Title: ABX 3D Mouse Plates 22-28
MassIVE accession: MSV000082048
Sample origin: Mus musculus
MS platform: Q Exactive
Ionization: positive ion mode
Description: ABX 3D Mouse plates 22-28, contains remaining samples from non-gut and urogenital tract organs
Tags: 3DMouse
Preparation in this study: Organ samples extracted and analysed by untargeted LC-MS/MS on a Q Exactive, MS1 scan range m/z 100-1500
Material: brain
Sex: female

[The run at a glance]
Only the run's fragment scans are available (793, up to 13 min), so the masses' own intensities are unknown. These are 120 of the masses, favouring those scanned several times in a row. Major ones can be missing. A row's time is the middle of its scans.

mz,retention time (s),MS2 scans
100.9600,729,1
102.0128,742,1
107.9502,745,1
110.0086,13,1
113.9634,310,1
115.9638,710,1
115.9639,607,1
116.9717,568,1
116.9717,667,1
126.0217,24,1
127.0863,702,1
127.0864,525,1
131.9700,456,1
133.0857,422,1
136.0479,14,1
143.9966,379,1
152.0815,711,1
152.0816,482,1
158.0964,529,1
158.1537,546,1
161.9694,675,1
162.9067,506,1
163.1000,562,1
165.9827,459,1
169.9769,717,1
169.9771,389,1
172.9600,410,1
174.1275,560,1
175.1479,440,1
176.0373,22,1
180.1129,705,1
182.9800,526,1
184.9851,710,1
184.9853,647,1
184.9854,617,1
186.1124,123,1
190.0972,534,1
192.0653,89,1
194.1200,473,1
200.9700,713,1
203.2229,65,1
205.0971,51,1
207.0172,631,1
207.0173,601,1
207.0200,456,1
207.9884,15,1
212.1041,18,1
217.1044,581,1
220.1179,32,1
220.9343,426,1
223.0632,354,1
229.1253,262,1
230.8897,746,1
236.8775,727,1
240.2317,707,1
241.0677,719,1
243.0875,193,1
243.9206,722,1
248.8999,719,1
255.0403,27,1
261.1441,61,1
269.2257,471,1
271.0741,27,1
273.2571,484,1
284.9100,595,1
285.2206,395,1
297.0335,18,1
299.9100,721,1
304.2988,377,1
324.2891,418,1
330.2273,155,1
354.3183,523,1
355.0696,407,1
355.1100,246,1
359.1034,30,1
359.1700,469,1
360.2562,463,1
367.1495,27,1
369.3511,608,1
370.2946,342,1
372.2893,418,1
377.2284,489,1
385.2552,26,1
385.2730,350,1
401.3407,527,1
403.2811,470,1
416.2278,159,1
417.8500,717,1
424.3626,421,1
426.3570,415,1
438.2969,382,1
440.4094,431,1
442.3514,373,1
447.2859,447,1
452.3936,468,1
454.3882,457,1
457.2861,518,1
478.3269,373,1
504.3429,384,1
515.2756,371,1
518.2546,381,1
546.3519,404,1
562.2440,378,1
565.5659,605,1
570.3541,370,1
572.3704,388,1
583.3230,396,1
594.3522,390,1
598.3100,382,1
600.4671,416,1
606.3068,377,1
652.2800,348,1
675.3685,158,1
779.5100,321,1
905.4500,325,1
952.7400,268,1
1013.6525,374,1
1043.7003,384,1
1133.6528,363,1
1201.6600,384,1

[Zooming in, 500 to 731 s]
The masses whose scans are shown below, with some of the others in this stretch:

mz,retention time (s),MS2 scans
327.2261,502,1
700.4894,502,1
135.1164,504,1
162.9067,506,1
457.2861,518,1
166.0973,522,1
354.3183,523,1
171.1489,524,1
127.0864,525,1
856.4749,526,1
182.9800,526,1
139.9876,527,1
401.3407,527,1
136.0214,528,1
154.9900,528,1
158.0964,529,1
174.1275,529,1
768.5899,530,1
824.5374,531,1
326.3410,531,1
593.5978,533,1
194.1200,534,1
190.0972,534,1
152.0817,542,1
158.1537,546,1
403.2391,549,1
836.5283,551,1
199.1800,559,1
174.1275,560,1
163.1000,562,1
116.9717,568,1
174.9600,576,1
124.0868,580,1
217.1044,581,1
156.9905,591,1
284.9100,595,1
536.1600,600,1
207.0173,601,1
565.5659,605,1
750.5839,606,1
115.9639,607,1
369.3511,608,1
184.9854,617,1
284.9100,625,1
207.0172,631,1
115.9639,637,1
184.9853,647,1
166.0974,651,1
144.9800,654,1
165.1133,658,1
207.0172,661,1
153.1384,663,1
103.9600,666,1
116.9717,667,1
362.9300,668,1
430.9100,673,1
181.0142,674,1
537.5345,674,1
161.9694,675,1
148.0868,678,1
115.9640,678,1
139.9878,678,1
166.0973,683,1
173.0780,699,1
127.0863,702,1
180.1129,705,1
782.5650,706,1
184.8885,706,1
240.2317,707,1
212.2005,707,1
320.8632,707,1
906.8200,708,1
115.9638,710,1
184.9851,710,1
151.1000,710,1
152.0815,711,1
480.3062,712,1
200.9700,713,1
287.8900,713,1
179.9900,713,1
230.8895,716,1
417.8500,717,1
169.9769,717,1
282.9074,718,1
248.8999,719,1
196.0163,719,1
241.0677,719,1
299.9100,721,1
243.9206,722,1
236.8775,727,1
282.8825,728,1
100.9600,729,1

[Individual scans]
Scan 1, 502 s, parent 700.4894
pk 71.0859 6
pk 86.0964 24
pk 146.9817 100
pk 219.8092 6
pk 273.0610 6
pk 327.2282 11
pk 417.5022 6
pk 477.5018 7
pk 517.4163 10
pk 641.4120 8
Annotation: Probably PC 28:0, C36H72NO8P, as [M+Na]+. (p = 0.90).
Assigned peaks: 477.5018 C33H65O+; 146.9817 C2H5NaO4P+; 86.0964 C5H12N+; 71.0859 C5H11+

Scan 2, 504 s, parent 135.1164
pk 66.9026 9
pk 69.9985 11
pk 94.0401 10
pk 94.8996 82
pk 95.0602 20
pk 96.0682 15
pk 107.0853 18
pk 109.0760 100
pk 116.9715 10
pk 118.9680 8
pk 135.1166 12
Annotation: Composition C10H15+; not identified further. A better scan would help confirm this.

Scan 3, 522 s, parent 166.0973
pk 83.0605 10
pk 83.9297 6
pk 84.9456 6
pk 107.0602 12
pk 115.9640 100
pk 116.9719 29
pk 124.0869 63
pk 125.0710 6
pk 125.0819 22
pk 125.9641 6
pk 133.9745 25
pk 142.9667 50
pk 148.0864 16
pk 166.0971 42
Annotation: Tentative composition C8H12N3O+. Much of the strong signal is not assigned to this ion.

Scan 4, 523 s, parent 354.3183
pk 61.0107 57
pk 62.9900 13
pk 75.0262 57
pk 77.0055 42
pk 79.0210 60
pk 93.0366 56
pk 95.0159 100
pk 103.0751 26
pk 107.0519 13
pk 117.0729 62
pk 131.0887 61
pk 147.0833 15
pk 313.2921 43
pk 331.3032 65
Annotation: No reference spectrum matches. No formula scored well. By mass alone: 103.0751 C5H11O2+.

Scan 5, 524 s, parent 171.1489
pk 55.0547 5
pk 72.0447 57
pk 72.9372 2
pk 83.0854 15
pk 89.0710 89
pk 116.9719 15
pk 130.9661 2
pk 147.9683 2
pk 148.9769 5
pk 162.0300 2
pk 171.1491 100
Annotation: [M+H]+ of C9H18N2O; best candidate, uncertain: 3-Cyclohexyl-1,1-dimethylurea, CN(C)C(=O)NC1CCCCC1. (p = 0.59).
Assigned peaks: 171.1491 C9H19N2O+ precursor; 89.0710 C3H9N2O+ loss of C6H10; 83.0854 C6H11+ loss of C3H8N2O; 72.0447 C3H6NO+ loss of C6H13N; 55.0547 C4H7+
Possible structures for C9H18N2O [M+H]+ (probability): 3-Cyclohexyl-1,1-dimethylurea, CN(C)C(=O)NC1CCCCC1, p=0.59; other, p=0.41

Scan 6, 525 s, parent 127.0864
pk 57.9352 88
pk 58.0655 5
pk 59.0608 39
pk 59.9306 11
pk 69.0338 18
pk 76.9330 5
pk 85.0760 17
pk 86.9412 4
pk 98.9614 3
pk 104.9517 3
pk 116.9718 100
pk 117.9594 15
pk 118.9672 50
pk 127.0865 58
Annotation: C6H11N2O+; most likely C6H10N2O as [M+H]+. No structure assigned. Much of the strong signal is not assigned to this ion.

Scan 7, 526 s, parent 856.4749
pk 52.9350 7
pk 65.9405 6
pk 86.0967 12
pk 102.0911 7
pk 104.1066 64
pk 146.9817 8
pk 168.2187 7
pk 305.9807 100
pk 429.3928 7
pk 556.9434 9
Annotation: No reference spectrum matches. No formula scored well. By mass alone: 104.1066 C5H14NO+, 102.0911 C5H12NO+, 86.0967 C5H12N+.

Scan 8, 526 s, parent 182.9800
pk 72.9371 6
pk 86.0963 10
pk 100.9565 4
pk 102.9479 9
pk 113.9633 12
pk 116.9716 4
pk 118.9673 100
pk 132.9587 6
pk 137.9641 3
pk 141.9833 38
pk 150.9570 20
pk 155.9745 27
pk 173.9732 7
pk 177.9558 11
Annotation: Likely inorganic or metal-containing ion. (p = 0.80)

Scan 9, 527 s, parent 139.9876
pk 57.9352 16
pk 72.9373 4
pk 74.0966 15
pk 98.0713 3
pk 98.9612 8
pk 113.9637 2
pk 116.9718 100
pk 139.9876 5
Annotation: Likely nickel adduct ion: NiC4H6N2+. (p = 0.60)

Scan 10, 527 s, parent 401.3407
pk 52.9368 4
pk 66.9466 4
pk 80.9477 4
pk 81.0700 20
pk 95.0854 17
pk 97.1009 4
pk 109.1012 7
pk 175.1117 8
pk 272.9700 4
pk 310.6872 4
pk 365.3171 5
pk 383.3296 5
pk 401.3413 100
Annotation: Composition C27H45O2+; not identified further. (p = 0.98). Likely class: Steroids and steroid derivatives. A better scan would help confirm this.
Assigned peaks: 401.3413 C27H45O2+ precursor; 383.3296 C27H43O+ loss of H2O; 175.1117 C12H15O+; 109.1012 C8H13+; 97.1009 C7H13+; 95.0854 C7H11+; 81.0700 C6H9+

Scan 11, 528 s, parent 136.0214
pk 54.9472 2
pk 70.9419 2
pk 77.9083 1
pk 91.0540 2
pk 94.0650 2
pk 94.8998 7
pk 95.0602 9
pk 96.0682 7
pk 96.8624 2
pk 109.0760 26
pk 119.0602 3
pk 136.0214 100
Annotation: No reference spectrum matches. No formula scored well.

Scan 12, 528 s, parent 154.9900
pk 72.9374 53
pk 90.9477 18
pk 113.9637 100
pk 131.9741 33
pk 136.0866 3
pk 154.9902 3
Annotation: Likely inorganic or metal-containing ion. (p = 0.80)

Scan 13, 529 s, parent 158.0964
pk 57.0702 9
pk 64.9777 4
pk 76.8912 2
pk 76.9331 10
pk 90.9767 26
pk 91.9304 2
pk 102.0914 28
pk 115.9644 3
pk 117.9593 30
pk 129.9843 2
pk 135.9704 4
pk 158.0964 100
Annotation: Likely inorganic or metal-containing ion. A better scan would help confirm this. (p = 0.78)

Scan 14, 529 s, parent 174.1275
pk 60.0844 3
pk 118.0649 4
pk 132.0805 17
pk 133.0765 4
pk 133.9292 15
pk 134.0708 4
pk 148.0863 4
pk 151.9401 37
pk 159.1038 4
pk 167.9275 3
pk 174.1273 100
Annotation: Composition C12H16N+; not identified further.

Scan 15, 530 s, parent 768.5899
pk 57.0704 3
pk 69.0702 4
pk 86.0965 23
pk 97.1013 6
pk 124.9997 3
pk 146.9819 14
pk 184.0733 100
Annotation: Tentative composition C44H83NO7P+. (p = 0.85).
Assigned peaks: 184.0733 C5H15NO4P+; 97.1013 C7H13+; 86.0965 C5H12N+

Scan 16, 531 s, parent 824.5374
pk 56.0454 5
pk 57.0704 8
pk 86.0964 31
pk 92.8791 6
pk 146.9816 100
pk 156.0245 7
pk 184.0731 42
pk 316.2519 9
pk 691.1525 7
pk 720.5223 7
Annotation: Tentative composition C43H80NNaO10P+. This ion alone may not settle the call. (p = 0.53).
Assigned peaks: 146.9816 C2H5NaO4P+; 86.0964 C5H12N+; 57.0704 C4H9+

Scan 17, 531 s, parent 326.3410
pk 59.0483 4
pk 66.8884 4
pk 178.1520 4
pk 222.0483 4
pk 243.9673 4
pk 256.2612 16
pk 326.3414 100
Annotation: Tentative composition C21H44NO+.

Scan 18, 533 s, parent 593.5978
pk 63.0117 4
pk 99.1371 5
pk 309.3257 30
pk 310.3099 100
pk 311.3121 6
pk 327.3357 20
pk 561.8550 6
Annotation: [M+H]+ of C38H76N2O2; probably CCCCCCCCCCCCCCCCCC(=O)NCCNC(=O)CCCCCCCCCCCCCCCCC or a near isomer. (p = 0.75).
Assigned peaks: 327.3357 C20H43N2O+; 310.3099 C20H40NO+; 309.3257 C20H41N2+

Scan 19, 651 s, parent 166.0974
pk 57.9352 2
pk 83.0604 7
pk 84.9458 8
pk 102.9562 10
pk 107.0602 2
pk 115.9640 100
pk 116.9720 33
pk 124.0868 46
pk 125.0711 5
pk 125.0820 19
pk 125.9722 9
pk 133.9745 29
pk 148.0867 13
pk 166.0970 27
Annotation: Composition C8H12N3O+; not identified further. A better scan would help confirm this. Much of the strong signal is not assigned to this ion.

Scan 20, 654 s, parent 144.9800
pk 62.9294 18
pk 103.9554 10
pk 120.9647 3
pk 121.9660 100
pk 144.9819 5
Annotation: Likely inorganic or metal-containing ion. A better scan would help confirm this. (p = 0.78)

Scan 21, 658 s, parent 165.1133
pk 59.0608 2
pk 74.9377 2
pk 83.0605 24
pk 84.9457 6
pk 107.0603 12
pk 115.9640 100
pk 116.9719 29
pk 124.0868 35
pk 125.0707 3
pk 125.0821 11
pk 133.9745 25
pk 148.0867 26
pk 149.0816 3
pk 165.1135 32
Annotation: Tentative composition C8H13N4+. Much of the strong signal is not assigned to this ion.

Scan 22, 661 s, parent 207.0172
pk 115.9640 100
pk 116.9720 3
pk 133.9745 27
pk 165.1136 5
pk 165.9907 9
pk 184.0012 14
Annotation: Likely inorganic or metal-containing ion. A better scan would help confirm this. (p = 0.78)

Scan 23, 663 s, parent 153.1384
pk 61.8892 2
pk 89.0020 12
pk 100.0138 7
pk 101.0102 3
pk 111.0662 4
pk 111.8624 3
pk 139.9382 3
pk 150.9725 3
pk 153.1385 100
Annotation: Tentative composition C9H17N2+. A better scan would help confirm this.

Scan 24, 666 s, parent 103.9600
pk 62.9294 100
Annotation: Likely inorganic or metal-containing ion. A better scan would help confirm this. (p = 0.78)

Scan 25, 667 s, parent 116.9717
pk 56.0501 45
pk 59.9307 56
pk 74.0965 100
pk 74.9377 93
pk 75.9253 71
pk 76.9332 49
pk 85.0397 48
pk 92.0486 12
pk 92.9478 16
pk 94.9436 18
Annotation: Likely inorganic or metal-containing ion. (p = 0.80)

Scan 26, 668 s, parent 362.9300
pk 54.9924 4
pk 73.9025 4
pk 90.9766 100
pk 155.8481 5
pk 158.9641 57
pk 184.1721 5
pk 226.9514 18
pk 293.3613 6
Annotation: Likely salt cluster ion. (p = 0.97)

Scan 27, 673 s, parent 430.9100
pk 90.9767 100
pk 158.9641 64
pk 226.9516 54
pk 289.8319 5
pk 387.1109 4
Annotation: Likely salt cluster ion. (p = 0.80)

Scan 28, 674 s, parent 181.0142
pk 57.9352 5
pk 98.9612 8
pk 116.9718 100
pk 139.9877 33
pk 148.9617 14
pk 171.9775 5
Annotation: Likely inorganic or metal-containing ion. (p = 0.80)

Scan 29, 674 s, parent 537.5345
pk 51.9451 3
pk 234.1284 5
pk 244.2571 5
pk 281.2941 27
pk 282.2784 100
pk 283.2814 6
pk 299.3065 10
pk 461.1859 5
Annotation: Tentatively N-[2-(hexadecanoylamino)ethyl]hexadecanamide, CCCCCCCCCCCCCCCC(=O)NCCNC(=O)CCCCCCCCCCCCCCC or a related isomer (C34H68N2O2, [M+H]+). (p = 0.67).
Assigned peaks: 282.2784 C18H36NO+; 281.2941 C18H37N2+

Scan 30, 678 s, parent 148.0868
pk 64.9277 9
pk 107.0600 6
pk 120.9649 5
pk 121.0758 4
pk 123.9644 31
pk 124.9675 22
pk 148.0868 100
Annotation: Composition C8H10N3+; not identified further. A better scan would help confirm this.

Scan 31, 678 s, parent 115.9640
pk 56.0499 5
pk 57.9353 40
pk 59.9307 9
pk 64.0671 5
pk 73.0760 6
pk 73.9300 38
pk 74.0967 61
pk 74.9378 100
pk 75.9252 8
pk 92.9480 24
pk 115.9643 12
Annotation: Likely inorganic or metal-containing ion. (p = 0.80)

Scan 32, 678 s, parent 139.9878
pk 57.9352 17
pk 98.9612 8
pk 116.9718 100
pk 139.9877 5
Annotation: Likely inorganic or metal-containing ion. (p = 0.80)

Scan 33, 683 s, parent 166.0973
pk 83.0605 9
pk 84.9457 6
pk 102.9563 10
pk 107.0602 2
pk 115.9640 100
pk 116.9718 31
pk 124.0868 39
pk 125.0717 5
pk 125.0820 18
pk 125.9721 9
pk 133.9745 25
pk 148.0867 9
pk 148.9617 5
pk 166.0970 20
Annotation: Composition C8H12N3O+; not identified further. A better scan would help confirm this. Much of the strong signal is not assigned to this ion.

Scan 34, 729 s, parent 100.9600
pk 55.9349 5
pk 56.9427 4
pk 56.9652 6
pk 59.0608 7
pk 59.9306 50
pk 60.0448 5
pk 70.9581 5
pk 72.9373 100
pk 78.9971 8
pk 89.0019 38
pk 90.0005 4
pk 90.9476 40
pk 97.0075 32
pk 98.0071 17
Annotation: Likely inorganic or metal-containing ion. (p = 0.80)

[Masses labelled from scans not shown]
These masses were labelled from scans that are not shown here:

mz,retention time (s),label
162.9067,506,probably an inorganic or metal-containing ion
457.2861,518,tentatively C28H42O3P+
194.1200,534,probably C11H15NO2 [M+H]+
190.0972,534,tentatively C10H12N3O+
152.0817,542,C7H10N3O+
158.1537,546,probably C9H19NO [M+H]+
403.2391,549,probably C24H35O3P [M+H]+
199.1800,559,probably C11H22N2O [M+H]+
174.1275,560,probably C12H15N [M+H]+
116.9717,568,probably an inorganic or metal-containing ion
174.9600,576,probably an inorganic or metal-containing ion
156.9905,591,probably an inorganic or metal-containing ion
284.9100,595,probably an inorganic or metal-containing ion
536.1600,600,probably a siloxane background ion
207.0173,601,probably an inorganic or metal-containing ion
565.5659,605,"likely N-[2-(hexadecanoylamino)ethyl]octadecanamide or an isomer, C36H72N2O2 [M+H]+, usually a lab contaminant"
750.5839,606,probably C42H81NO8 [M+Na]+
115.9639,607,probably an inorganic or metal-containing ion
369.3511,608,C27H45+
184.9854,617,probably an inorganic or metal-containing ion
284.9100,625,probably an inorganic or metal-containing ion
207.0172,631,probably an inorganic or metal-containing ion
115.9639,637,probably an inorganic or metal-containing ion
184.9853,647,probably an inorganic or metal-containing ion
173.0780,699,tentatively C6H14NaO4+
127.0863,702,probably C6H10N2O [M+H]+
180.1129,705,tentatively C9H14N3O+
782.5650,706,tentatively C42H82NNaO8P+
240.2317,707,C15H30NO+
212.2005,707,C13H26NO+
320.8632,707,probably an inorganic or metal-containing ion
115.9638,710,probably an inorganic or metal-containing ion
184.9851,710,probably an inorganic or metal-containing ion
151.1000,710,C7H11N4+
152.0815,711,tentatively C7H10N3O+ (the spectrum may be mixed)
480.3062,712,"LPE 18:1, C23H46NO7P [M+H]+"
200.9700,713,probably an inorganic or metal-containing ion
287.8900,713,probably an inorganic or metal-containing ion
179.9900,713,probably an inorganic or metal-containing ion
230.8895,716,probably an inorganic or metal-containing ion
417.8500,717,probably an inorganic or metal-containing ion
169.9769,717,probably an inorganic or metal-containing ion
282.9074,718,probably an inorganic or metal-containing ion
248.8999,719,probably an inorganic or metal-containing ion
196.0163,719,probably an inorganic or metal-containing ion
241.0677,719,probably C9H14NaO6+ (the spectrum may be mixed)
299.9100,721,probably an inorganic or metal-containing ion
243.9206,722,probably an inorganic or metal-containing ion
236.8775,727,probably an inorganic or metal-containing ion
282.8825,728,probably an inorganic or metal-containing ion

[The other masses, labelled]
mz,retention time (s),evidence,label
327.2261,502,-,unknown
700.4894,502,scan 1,"likely PC 28:0, C36H72NO8P [M+Na]+"
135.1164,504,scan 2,probably C10H15+
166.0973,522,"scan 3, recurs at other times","tentatively C8H12N3O+ (the spectrum may be mixed) (perhaps background, or a peak's tail)"
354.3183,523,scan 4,unknown
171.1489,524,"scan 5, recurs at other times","tentatively 3-Cyclohexyl-1,1-dimethylurea, C9H18N2O [M+H]+ (perhaps background, or a peak's tail)"
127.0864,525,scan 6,probably C6H10N2O [M+H]+ (the spectrum may be mixed)
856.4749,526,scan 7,unknown
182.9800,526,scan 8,probably an inorganic or metal-containing ion
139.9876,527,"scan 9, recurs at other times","probably a nickel adduct ion (perhaps background, or a peak's tail)"
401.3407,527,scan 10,probably C27H45O2+
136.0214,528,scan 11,unknown
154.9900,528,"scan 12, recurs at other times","probably an inorganic or metal-containing ion (perhaps background, or a peak's tail)"
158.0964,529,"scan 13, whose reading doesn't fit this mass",unknown
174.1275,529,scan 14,probably C12H16N+
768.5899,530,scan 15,tentatively C44H83NO7P+
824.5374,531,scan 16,tentatively C43H80NNaO10P+
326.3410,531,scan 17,tentatively C21H44NO+
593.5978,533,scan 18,"likely CCCCCCCCCCCCCCCCCC(=O)NCCNC(=O)CCCCCCCCCCCCCCCCC or an isomer, C38H76N2O2 [M+H]+, usually a lab contaminant"
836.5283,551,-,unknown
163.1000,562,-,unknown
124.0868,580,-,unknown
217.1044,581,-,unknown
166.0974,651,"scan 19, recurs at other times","probably C8H12N3O+ (the spectrum may be mixed) (perhaps background, or a peak's tail)"
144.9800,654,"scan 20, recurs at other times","probably an inorganic or metal-containing ion (perhaps background, or a peak's tail)"
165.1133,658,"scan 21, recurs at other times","tentatively C8H13N4+ (the spectrum may be mixed) (perhaps background, or a peak's tail)"
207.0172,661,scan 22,probably an inorganic or metal-containing ion
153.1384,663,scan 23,tentatively C9H17N2+
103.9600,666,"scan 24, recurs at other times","probably an inorganic or metal-containing ion (perhaps background, or a peak's tail)"
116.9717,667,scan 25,probably an inorganic or metal-containing ion
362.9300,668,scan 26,probably a salt cluster ion
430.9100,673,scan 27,probably a salt cluster ion
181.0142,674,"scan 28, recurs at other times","probably an inorganic or metal-containing ion (perhaps background, or a peak's tail)"
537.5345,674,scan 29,"tentatively N-[2-(hexadecanoylamino)ethyl]hexadecanamide or an isomer, C34H68N2O2 [M+H]+, usually a lab contaminant"
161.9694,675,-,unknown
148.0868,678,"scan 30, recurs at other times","probably C8H10N3+ (perhaps background, or a peak's tail)"
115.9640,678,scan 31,probably an inorganic or metal-containing ion
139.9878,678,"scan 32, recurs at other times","probably an inorganic or metal-containing ion (perhaps background, or a peak's tail)"
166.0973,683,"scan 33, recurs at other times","probably C8H12N3O+ (the spectrum may be mixed) (perhaps background, or a peak's tail)"
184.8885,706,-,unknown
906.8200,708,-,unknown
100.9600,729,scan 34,probably an inorganic or metal-containing ion